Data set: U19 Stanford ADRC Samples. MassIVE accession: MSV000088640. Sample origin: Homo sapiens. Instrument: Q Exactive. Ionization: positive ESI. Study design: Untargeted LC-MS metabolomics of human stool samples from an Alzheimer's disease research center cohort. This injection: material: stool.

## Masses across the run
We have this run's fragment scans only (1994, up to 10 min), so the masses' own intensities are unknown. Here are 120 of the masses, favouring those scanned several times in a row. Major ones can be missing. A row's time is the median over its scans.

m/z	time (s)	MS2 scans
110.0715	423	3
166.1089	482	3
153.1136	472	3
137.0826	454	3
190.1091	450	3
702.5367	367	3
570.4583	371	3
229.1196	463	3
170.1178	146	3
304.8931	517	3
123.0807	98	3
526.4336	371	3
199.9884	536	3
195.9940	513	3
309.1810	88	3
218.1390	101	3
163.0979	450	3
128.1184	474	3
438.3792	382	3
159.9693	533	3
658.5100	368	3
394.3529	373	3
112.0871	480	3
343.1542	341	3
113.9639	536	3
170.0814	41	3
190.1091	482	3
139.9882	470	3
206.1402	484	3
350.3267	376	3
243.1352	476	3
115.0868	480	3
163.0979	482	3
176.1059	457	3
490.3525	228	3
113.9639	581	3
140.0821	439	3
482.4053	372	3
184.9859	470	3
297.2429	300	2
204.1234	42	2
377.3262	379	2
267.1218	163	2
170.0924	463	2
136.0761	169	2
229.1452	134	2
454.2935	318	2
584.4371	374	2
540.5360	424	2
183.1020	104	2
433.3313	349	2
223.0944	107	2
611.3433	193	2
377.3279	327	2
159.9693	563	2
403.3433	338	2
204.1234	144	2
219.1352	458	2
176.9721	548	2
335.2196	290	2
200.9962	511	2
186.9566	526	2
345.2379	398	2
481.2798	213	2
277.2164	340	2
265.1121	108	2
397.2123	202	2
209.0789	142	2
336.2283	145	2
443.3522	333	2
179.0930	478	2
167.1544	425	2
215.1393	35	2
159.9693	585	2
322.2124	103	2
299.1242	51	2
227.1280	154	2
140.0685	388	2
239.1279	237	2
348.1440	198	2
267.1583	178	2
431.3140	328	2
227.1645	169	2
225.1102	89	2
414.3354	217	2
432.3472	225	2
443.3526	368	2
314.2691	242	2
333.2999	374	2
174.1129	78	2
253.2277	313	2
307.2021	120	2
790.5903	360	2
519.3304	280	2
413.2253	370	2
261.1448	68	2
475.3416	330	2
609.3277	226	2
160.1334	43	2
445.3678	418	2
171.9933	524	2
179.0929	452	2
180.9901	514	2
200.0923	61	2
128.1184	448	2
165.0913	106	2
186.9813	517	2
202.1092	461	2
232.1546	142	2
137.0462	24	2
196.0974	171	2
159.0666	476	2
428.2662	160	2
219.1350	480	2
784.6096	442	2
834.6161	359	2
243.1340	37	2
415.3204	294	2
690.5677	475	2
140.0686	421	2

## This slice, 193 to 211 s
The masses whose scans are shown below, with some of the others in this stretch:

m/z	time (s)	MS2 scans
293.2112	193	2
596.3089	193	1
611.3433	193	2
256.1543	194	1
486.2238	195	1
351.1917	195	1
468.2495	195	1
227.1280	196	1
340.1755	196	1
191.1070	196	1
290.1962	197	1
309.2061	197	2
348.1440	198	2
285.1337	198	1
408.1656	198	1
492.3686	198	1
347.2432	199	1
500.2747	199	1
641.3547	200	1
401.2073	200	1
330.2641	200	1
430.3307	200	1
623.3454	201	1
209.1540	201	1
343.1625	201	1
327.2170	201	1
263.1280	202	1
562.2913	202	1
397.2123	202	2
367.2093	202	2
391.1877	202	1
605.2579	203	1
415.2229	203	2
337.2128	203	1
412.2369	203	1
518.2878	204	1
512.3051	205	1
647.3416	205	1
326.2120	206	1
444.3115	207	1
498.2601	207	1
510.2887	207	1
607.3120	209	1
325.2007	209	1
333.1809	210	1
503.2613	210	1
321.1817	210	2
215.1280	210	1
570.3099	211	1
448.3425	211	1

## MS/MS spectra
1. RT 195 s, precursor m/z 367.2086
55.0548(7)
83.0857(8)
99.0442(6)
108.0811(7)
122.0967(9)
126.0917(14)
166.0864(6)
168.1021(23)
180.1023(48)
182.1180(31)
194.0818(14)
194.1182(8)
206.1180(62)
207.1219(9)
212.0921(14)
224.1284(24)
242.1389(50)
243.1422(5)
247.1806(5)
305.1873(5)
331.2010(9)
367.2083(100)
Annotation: Tentative composition C18H32NaO6+. A better scan would help confirm this. Much of the strong signal is not assigned to this ion.

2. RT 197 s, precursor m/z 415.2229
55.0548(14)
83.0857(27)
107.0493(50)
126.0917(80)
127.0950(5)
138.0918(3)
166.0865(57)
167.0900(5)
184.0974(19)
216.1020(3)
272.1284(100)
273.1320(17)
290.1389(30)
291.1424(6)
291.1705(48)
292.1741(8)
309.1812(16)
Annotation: Ion C23H31N2O5+, likely [M+H]+ of C23H30N2O5; structure open. Confidence 0.72.
Peak formulas, by exact mass:
309.1812 C16H25N2O4+ (loss of C7H6O)
291.1705 C16H23N2O3+ (loss of C7H8O2)
290.1389 C16H20NO4+ (loss of C7H11NO)
272.1284 C16H18NO3+ (loss of C7H13NO2)
184.0974 C9H14NO3+
166.0865 C9H12NO2+
126.0917 C7H12NO+
107.0493 C7H7O+
83.0857 C6H11+
55.0548 C4H7+

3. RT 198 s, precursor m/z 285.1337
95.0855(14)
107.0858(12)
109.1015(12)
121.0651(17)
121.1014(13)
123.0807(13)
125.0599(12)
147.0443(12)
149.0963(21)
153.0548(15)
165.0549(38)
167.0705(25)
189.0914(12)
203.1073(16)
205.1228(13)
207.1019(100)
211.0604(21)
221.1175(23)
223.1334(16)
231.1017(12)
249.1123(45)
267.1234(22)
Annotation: Ion C14H21O6+, likely [M+H]+ of C14H20O6; structure open. Confidence 0.95.
Candidates for C14H20O6 [M+H]+, with the chance of each:
19% Cc1c(CCCC(C)O)oc(CCC(=O)O)c1C(=O)O
81% something else
Peak formulas, by exact mass:
267.1234 C14H19O5+ (loss of H2O)
249.1123 C14H17O4+ (loss of 2 H2O)
231.1017 C14H15O3+ (loss of 3 H2O)
223.1334 C13H19O3+ (loss of CH2O3)
221.1175 C13H17O3+ (loss of CH2O2 + H2O)
211.0604 C10H11O5+ (loss of C4H10O)
207.1019 C12H15O3+ (loss of C2H6O3)
205.1228 C13H17O2+ (loss of CH4O4)
203.1073 C13H15O2+
189.0914 C12H13O2+
167.0705 C9H11O3+ (loss of C5H10O3)
165.0549 C9H9O3+ (loss of C5H12O3)
153.0548 C8H9O3+ (loss of C6H12O3)
149.0963 C10H13O+ (loss of C4H8O5)
147.0443 C9H7O2+
125.0599 C7H9O2+ (loss of C7H12O4)
123.0807 C8H11O+ (loss of C6H10O5)
121.1014 C9H13+ (loss of C5H8O6)
121.0651 C8H9O+ (loss of C6H12O5)
109.1015 C8H13+ (loss of C6H8O6)
107.0858 C8H11+ (loss of C6H10O6)
95.0855 C7H11+ (loss of C7H10O6)

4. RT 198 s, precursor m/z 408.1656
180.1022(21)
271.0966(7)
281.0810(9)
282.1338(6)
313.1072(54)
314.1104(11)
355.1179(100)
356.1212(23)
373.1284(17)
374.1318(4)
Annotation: Composition C20H26NO8+; not identified further. Confidence 0.99. Class: Phenylpropanoic acids.
Peak formulas, by exact mass:
373.1284 C20H21O7+ (loss of H2O + NH3)
355.1179 C20H19O6+ (loss of 2 H2O + NH3)
313.1072 C18H17O5+
282.1338 C14H20NO5+ (loss of C6H6O3)
281.0810 C17H13O4+
271.0966 C16H15O4+ (loss of C4H11NO4)
180.1022 C10H14NO2+

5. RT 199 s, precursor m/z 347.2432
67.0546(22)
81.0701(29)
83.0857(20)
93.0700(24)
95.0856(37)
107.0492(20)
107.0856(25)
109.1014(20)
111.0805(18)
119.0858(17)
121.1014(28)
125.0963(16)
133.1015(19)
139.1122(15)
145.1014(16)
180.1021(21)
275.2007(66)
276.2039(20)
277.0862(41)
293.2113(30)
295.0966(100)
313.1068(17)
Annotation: Ion C18H35O6+, likely [M+H]+ of C18H34O6; structure open. Confidence 0.90.
Peak formulas, by exact mass:
293.2113 C18H29O3+ (loss of 3 H2O)
275.2007 C18H27O2+
145.1014 C11H13+
139.1122 C9H15O+
133.1015 C10H13+
125.0963 C8H13O+
121.1014 C9H13+
119.0858 C9H11+
111.0805 C7H11O+
109.1014 C8H13+
107.0856 C8H11+
107.0492 C7H7O+
95.0856 C7H11+
93.0700 C7H9+
83.0857 C6H11+
81.0701 C6H9+
67.0546 C5H7+

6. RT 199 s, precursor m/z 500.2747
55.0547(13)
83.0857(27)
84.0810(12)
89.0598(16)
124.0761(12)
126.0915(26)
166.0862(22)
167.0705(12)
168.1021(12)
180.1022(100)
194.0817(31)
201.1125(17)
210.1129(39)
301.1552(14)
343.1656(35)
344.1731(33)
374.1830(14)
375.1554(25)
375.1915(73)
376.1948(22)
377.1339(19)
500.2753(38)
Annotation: Low-mass fragments fit 126.0915 C7H12NO+, 124.0761 C7H10NO+, 89.0598 C4H9O2+, 84.0810 C5H10N+, 83.0857 C6H11+, 55.0547 C4H7+. Possible markers: 89.0598 (polyethylene glycol unit). Ranked ion formulas (unconfirmed): C23H44NNaO7P+, score 0.13. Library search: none.

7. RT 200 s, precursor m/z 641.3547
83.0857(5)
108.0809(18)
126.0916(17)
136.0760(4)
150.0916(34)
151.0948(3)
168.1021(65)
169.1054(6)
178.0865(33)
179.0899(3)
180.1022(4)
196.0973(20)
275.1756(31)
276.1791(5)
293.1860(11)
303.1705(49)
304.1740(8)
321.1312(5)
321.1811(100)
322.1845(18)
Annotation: Tentative composition C34H49N4O8+. Another ion of the same compound would help confirm this. Confidence 0.55.
Peak formulas, by exact mass:
321.1811 C17H25N2O4+
303.1705 C17H23N2O3+
293.1860 C16H25N2O3+
275.1756 C16H23N2O2+
196.0973 C10H14NO3+
178.0865 C10H12NO2+
168.1021 C9H14NO2+
150.0916 C9H12NO+
136.0760 C8H10NO+
126.0916 C7H12NO+
108.0809 C7H10N+
83.0857 C6H11+

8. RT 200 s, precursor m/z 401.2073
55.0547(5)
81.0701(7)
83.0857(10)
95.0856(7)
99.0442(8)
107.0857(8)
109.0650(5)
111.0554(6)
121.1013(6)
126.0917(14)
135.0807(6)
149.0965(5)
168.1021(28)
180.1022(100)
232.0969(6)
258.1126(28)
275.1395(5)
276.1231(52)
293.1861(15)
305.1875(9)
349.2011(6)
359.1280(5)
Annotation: Ion C22H29N2O5+, likely [M+H]+ of C22H28N2O5; structure open. Confidence 0.81.
Peak formulas, by exact mass:
305.1875 C17H25N2O3+ (loss of C5H4O2)
293.1861 C16H25N2O3+ (loss of C6H4O2)
276.1231 C15H18NO4+ (loss of C7H11NO)
275.1395 C15H19N2O3+ (loss of C7H10O2)
258.1126 C15H16NO3+ (loss of C7H13NO2)
232.0969 C13H14NO3+ (loss of C9H15NO2)
180.1022 C10H14NO2+
168.1021 C9H14NO2+
149.0965 C10H13O+
135.0807 C9H11O+
126.0917 C7H12NO+
121.1013 C9H13+
111.0554 C5H7N2O+
109.0650 C7H9O+
107.0857 C8H11+
99.0442 C5H7O2+
95.0856 C7H11+
83.0857 C6H11+
81.0701 C6H9+
55.0547 C4H7+

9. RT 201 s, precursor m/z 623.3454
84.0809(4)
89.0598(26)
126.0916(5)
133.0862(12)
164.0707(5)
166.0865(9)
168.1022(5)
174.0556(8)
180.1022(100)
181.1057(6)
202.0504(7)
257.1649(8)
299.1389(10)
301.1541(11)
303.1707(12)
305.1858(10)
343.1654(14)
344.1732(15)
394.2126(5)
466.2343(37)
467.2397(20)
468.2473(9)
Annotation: Low-mass fragments fit 133.0862 C6H13O3+, 126.0916 C7H12NO+, 89.0598 C4H9O2+. Possible markers: 89.0598 (polyethylene glycol unit). Formula: undetermined. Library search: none.

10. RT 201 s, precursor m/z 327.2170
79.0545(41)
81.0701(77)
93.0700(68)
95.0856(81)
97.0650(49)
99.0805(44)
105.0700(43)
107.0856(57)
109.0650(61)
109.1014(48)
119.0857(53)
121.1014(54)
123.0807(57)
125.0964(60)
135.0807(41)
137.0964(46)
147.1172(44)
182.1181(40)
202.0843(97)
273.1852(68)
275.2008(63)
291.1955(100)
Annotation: Composition C18H31O5+; not identified further. Confidence 1.00.
Peak formulas, by exact mass:
291.1955 C18H27O3+ (loss of 2 H2O)
273.1852 C18H25O2+ (loss of 3 H2O)
147.1172 C11H15+ (loss of C7H16O5)
137.0964 C9H13O+ (loss of C9H18O4)
135.0807 C9H11O+ (loss of C9H20O4)
125.0964 C8H13O+
123.0807 C8H11O+
121.1014 C9H13+
119.0857 C9H11+
109.1014 C8H13+
109.0650 C7H9O+
107.0856 C8H11+
105.0700 C8H9+
99.0805 C6H11O+
97.0650 C6H9O+
95.0856 C7H11+
93.0700 C7H9+
81.0701 C6H9+
79.0545 C6H7+

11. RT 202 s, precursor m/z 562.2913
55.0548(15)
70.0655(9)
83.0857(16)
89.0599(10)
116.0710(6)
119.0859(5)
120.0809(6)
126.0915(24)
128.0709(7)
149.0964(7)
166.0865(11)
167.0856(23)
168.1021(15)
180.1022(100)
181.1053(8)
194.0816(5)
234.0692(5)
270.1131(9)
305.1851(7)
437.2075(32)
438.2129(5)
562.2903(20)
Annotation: Low-mass fragments fit 149.0964 C10H13O+, 128.0709 C6H10NO2+, 126.0915 C7H12NO+, 120.0809 C8H10N+, 119.0859 C9H11+, 116.0710 C5H10NO2+, 89.0599 C4H9O2+, 83.0857 C6H11+, 70.0655 C4H8N+, 55.0548 C4H7+. Ranked ion formulas (unconfirmed): C32H40N3O6+, score 0.36. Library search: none.

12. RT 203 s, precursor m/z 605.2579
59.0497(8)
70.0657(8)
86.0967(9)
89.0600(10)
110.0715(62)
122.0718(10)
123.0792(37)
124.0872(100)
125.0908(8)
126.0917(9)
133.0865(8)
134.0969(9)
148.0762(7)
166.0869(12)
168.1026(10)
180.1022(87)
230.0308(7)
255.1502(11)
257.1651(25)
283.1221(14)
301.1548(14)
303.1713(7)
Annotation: Low-mass fragments fit 168.1026 C9H14NO2+, 166.0869 C9H12NO2+, 134.0969 C9H12N+, 133.0865 C6H13O3+, 126.0917 C7H12NO+, 124.0872 C6H10N3+, 122.0718 C6H8N3+, 110.0715 C5H8N3+, 89.0600 C4H9O2+, 86.0967 C5H12N+, 70.0657 C4H8N+, 59.0497 C3H7O+. Possible markers: 110.0715 (histidine immonium). Formula: undetermined. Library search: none.

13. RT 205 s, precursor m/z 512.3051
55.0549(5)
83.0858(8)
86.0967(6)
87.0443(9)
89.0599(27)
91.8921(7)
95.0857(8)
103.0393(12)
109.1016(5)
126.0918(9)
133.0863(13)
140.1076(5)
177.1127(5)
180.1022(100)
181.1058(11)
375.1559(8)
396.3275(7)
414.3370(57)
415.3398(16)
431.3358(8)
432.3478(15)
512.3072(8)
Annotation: Tentative composition C27H46NO6S+. Confidence 0.52.
Peak formulas, by exact mass:
512.3072 C27H46NO6S+ precursor
432.3478 C27H46NO3+ (loss of SO3)
414.3370 C27H44NO2+ (loss of H2O4S)
180.1022 C10H14NO2+
140.1076 C8H14NO+
126.0918 C7H12NO+
109.1016 C8H13+
103.0393 C4H7O3+
95.0857 C7H11+
87.0443 C4H7O2+
86.0967 C5H12N+
83.0858 C6H11+
55.0549 C4H7+

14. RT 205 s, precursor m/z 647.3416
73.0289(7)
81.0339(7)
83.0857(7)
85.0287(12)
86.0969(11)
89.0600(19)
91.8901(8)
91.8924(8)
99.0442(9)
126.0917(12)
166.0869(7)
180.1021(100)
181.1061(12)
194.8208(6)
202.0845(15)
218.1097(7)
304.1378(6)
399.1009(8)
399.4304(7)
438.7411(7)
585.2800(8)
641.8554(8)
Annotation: Ion C34H48N4NaO7+, likely [M+Na]+ of C34H48N4O7; structure open. Confidence 0.86. Class: Tetrapyrroles and derivatives. Another ion of the same compound would help confirm this.
Peak formulas, by exact mass:
304.1378 C11H23NNaO7+
202.0845 C10H13NNaO2+
180.1021 C10H14NO2+
166.0869 C9H12NO2+
126.0917 C7H12NO+
99.0442 C5H7O2+
86.0969 C5H12N+
85.0287 C4H5O2+
83.0857 C6H11+
81.0339 C5H5O+
73.0289 C3H5O2+

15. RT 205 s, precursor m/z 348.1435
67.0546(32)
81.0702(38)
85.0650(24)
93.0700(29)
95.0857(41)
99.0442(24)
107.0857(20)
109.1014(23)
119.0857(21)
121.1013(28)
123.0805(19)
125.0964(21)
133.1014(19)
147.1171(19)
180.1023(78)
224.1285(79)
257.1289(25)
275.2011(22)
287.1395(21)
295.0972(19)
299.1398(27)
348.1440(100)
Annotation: Tentatively Piritrexim, COc1ccc(OC)c(Cc2cnc3nc(N)nc(N)c3c2C)c1 (C17H19N5O2, [M+Na]+). Confidence 0.58.
Candidates for C17H19N5O2 [M+Na]+, with the chance of each:
58% Piritrexim, COc1ccc(OC)c(Cc2cnc3nc(N)nc(N)c3c2C)c1
42% something else
Peak formulas, by exact mass:
348.1440 C17H19N5NaO2+ precursor
257.1289 C15H17N2O2+ (loss of C2H2N3Na)
224.1285 C13H17N2Na+•
180.1023 C10H14NO2+ (loss of C7H5N4Na)
147.1171 C11H15+
133.1014 C10H13+
125.0964 C8H13O+
123.0805 C8H11O+
121.1013 C9H13+
119.0857 C9H11+
109.1014 C8H13+
107.0857 C8H11+
99.0442 C5H7O2+
95.0857 C7H11+
93.0700 C7H9+
85.0650 C5H9O+
81.0702 C6H9+
67.0546 C5H7+

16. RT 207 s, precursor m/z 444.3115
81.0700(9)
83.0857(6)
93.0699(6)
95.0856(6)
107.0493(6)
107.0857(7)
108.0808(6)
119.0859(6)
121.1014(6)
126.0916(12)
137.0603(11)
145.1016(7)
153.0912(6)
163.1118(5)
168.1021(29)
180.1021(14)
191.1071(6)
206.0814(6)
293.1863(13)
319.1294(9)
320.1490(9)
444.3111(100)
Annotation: Low-mass fragments fit 163.1118 C11H15O+, 145.1016 C11H13+, 137.0603 C8H9O2+, 126.0916 C7H12NO+, 121.1014 C9H13+, 119.0859 C9H11+, 108.0808 C7H10N+, 107.0857 C8H11+, 107.0493 C7H7O+, 95.0856 C7H11+, 93.0699 C7H9+, 83.0857 C6H11+, 81.0700 C6H9+. Formula: undetermined. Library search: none.

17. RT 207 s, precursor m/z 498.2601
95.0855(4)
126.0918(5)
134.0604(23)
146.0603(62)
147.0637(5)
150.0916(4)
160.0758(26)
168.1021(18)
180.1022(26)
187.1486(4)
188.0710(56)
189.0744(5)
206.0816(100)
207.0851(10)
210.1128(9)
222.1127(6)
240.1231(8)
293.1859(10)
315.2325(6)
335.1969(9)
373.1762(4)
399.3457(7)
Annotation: Tentative composition C27H36N3O6+. Confidence 0.51.
Peak formulas, by exact mass:
373.1762 C20H25N2O5+ (loss of C7H11NO)
335.1969 C18H27N2O4+ (loss of C9H9NO2)
315.2325 C21H31O2+ (loss of C6H5N3O4)
293.1859 C16H25N2O3+
240.1231 C12H18NO4+
222.1127 C12H16NO3+
210.1128 C11H16NO3+
206.0816 C11H12NO3+
188.0710 C11H10NO2+
180.1022 C10H14NO2+
168.1021 C9H14NO2+
160.0758 C10H10NO+
150.0916 C9H12NO+
146.0603 C9H8NO+
134.0604 C8H8NO+
126.0918 C7H12NO+
95.0855 C7H11+

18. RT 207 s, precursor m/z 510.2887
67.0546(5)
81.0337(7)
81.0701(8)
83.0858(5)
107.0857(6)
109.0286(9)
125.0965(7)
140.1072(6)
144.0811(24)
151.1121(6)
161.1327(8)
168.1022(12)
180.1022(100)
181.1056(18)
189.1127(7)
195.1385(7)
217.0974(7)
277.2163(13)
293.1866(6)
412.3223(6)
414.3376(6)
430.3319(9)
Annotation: Tentative composition C27H44NO6S+. Confidence 0.57.
Peak formulas, by exact mass:
430.3319 C27H44NO3+ (loss of SO3)
414.3376 C27H44NO2+ (loss of O4S)
412.3223 C27H42NO2+ (loss of H2O4S)
277.2163 C18H29O2+
195.1385 C12H19O2+
189.1127 C9H17O4+
180.1022 C10H14NO2+
168.1022 C9H14NO2+
161.1327 C12H17+
151.1121 C10H15O+
144.0811 C10H10N+
140.1072 C8H14NO+
125.0965 C8H13O+
109.0286 C6H5O2+
107.0857 C8H11+
83.0858 C6H11+
81.0701 C6H9+
81.0337 C5H5O+
67.0546 C5H7+

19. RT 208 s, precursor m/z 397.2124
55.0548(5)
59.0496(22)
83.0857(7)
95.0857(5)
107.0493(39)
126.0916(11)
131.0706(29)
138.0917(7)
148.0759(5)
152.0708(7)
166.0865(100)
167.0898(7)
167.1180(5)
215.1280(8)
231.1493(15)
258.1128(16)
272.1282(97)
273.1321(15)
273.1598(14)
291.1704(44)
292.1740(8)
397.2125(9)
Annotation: Tentative composition C23H29N2O4+. Confidence 0.61.
Peak formulas, by exact mass:
397.2125 C23H29N2O4+ precursor
291.1704 C16H23N2O3+ (loss of C7H6O)
273.1598 C16H21N2O2+ (loss of C7H8O2)
272.1282 C16H18NO3+ (loss of C7H11NO)
258.1128 C15H16NO3+ (loss of C8H13NO)
231.1493 C14H19N2O+ (loss of C9H10O3)
215.1280 C11H19O4+ (loss of C12H10N2)
167.1180 C9H15N2O+
166.0865 C9H12NO2+
152.0708 C8H10NO2+
148.0759 C9H10NO+
138.0917 C8H12NO+
131.0706 C6H11O3+
126.0916 C7H12NO+
107.0493 C7H7O+
95.0857 C7H11+
83.0857 C6H11+
59.0496 C3H7O+
55.0548 C4H7+

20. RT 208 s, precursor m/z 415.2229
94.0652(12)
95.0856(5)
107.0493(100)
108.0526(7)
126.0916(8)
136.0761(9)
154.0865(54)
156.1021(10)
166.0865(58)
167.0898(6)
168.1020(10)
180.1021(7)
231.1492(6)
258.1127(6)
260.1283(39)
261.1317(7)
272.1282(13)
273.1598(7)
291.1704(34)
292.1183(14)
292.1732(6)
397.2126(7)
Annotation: Ion C23H31N2O5+, likely [M+H]+ of C23H30N2O5; structure open. Confidence 0.80.
Peak formulas, by exact mass:
397.2126 C23H29N2O4+ (loss of H2O)
292.1183 C15H18NO5+ (loss of C8H13N)
291.1704 C16H23N2O3+ (loss of C7H8O2)
273.1598 C16H21N2O2+ (loss of C7H10O3)
272.1282 C16H18NO3+ (loss of C7H13NO2)
260.1283 C15H18NO3+ (loss of C8H13NO2)
258.1127 C15H16NO3+ (loss of C8H15NO2)
231.1492 C14H19N2O+ (loss of C9H12O4)
180.1021 C10H14NO2+
168.1020 C9H14NO2+
166.0865 C9H12NO2+
156.1021 C8H14NO2+
154.0865 C8H12NO2+
136.0761 C8H10NO+
126.0916 C7H12NO+
107.0493 C7H7O+
95.0856 C7H11+
94.0652 C6H8N+

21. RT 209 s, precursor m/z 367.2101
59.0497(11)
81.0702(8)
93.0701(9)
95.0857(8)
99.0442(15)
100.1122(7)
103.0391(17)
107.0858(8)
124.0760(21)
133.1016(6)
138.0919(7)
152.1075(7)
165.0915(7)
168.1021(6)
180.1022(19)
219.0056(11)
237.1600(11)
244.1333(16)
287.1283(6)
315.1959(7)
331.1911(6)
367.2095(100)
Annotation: Ion C18H32NaO6+, likely [M+Na]+ of C18H32O6; structure open. A better scan would help confirm this. Confidence 0.71.
Peak formulas, by exact mass:
367.2095 C18H32NaO6+ precursor
165.0915 C10H13O2+
133.1016 C10H13+
107.0858 C8H11+
103.0391 C4H7O3+
99.0442 C5H7O2+
95.0857 C7H11+
93.0701 C7H9+
81.0702 C6H9+
59.0497 C3H7O+

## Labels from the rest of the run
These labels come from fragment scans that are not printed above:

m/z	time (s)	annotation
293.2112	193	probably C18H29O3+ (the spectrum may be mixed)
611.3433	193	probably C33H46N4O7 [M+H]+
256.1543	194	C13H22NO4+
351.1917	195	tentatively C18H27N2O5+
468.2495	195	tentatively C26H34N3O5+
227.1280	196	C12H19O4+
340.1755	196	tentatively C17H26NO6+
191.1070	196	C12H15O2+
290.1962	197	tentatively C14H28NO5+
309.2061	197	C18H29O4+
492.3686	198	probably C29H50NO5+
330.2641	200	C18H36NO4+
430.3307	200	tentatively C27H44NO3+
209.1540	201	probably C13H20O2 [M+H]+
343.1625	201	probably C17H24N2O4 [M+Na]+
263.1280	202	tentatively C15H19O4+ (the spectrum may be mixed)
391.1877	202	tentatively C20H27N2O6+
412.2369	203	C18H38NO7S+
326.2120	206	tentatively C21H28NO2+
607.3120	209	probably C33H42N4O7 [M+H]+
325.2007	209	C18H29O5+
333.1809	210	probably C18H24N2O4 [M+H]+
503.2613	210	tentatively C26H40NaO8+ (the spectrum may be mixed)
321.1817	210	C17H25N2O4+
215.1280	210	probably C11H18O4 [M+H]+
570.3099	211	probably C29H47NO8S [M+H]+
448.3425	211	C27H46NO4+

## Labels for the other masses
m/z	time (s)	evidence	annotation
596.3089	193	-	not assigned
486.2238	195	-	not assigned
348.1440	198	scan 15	tentatively Piritrexim, C17H19N5O2 [M+Na]+
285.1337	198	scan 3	probably C14H20O6 [M+H]+
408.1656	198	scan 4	C20H26NO8+
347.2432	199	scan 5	probably C18H34O6 [M+H]+
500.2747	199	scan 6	not assigned
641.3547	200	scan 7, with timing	probably [2M+H]+ of the molecule that gives 343.1625 (C17H24N2O4)
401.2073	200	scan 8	probably C22H28N2O5 [M+H]+
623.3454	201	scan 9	not assigned
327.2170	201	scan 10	C18H31O5+
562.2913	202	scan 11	not assigned
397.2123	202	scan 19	tentatively C23H29N2O4+
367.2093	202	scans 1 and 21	probably C18H32O6 [M+Na]+
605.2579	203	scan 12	not assigned
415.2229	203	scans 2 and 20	probably C23H30N2O5 [M+H]+
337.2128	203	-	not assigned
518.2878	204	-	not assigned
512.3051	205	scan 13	tentatively C27H46NO6S+
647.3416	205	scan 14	probably C34H48N4O7 [M+Na]+
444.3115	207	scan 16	not assigned
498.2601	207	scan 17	tentatively C27H36N3O6+
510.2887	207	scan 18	tentatively C27H44NO6S+

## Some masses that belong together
- At 201 s, 2 masses probably come from one molecule, C17H24N2O4: 343.1625 [M+Na]+ and 641.3547 [2M+H]+.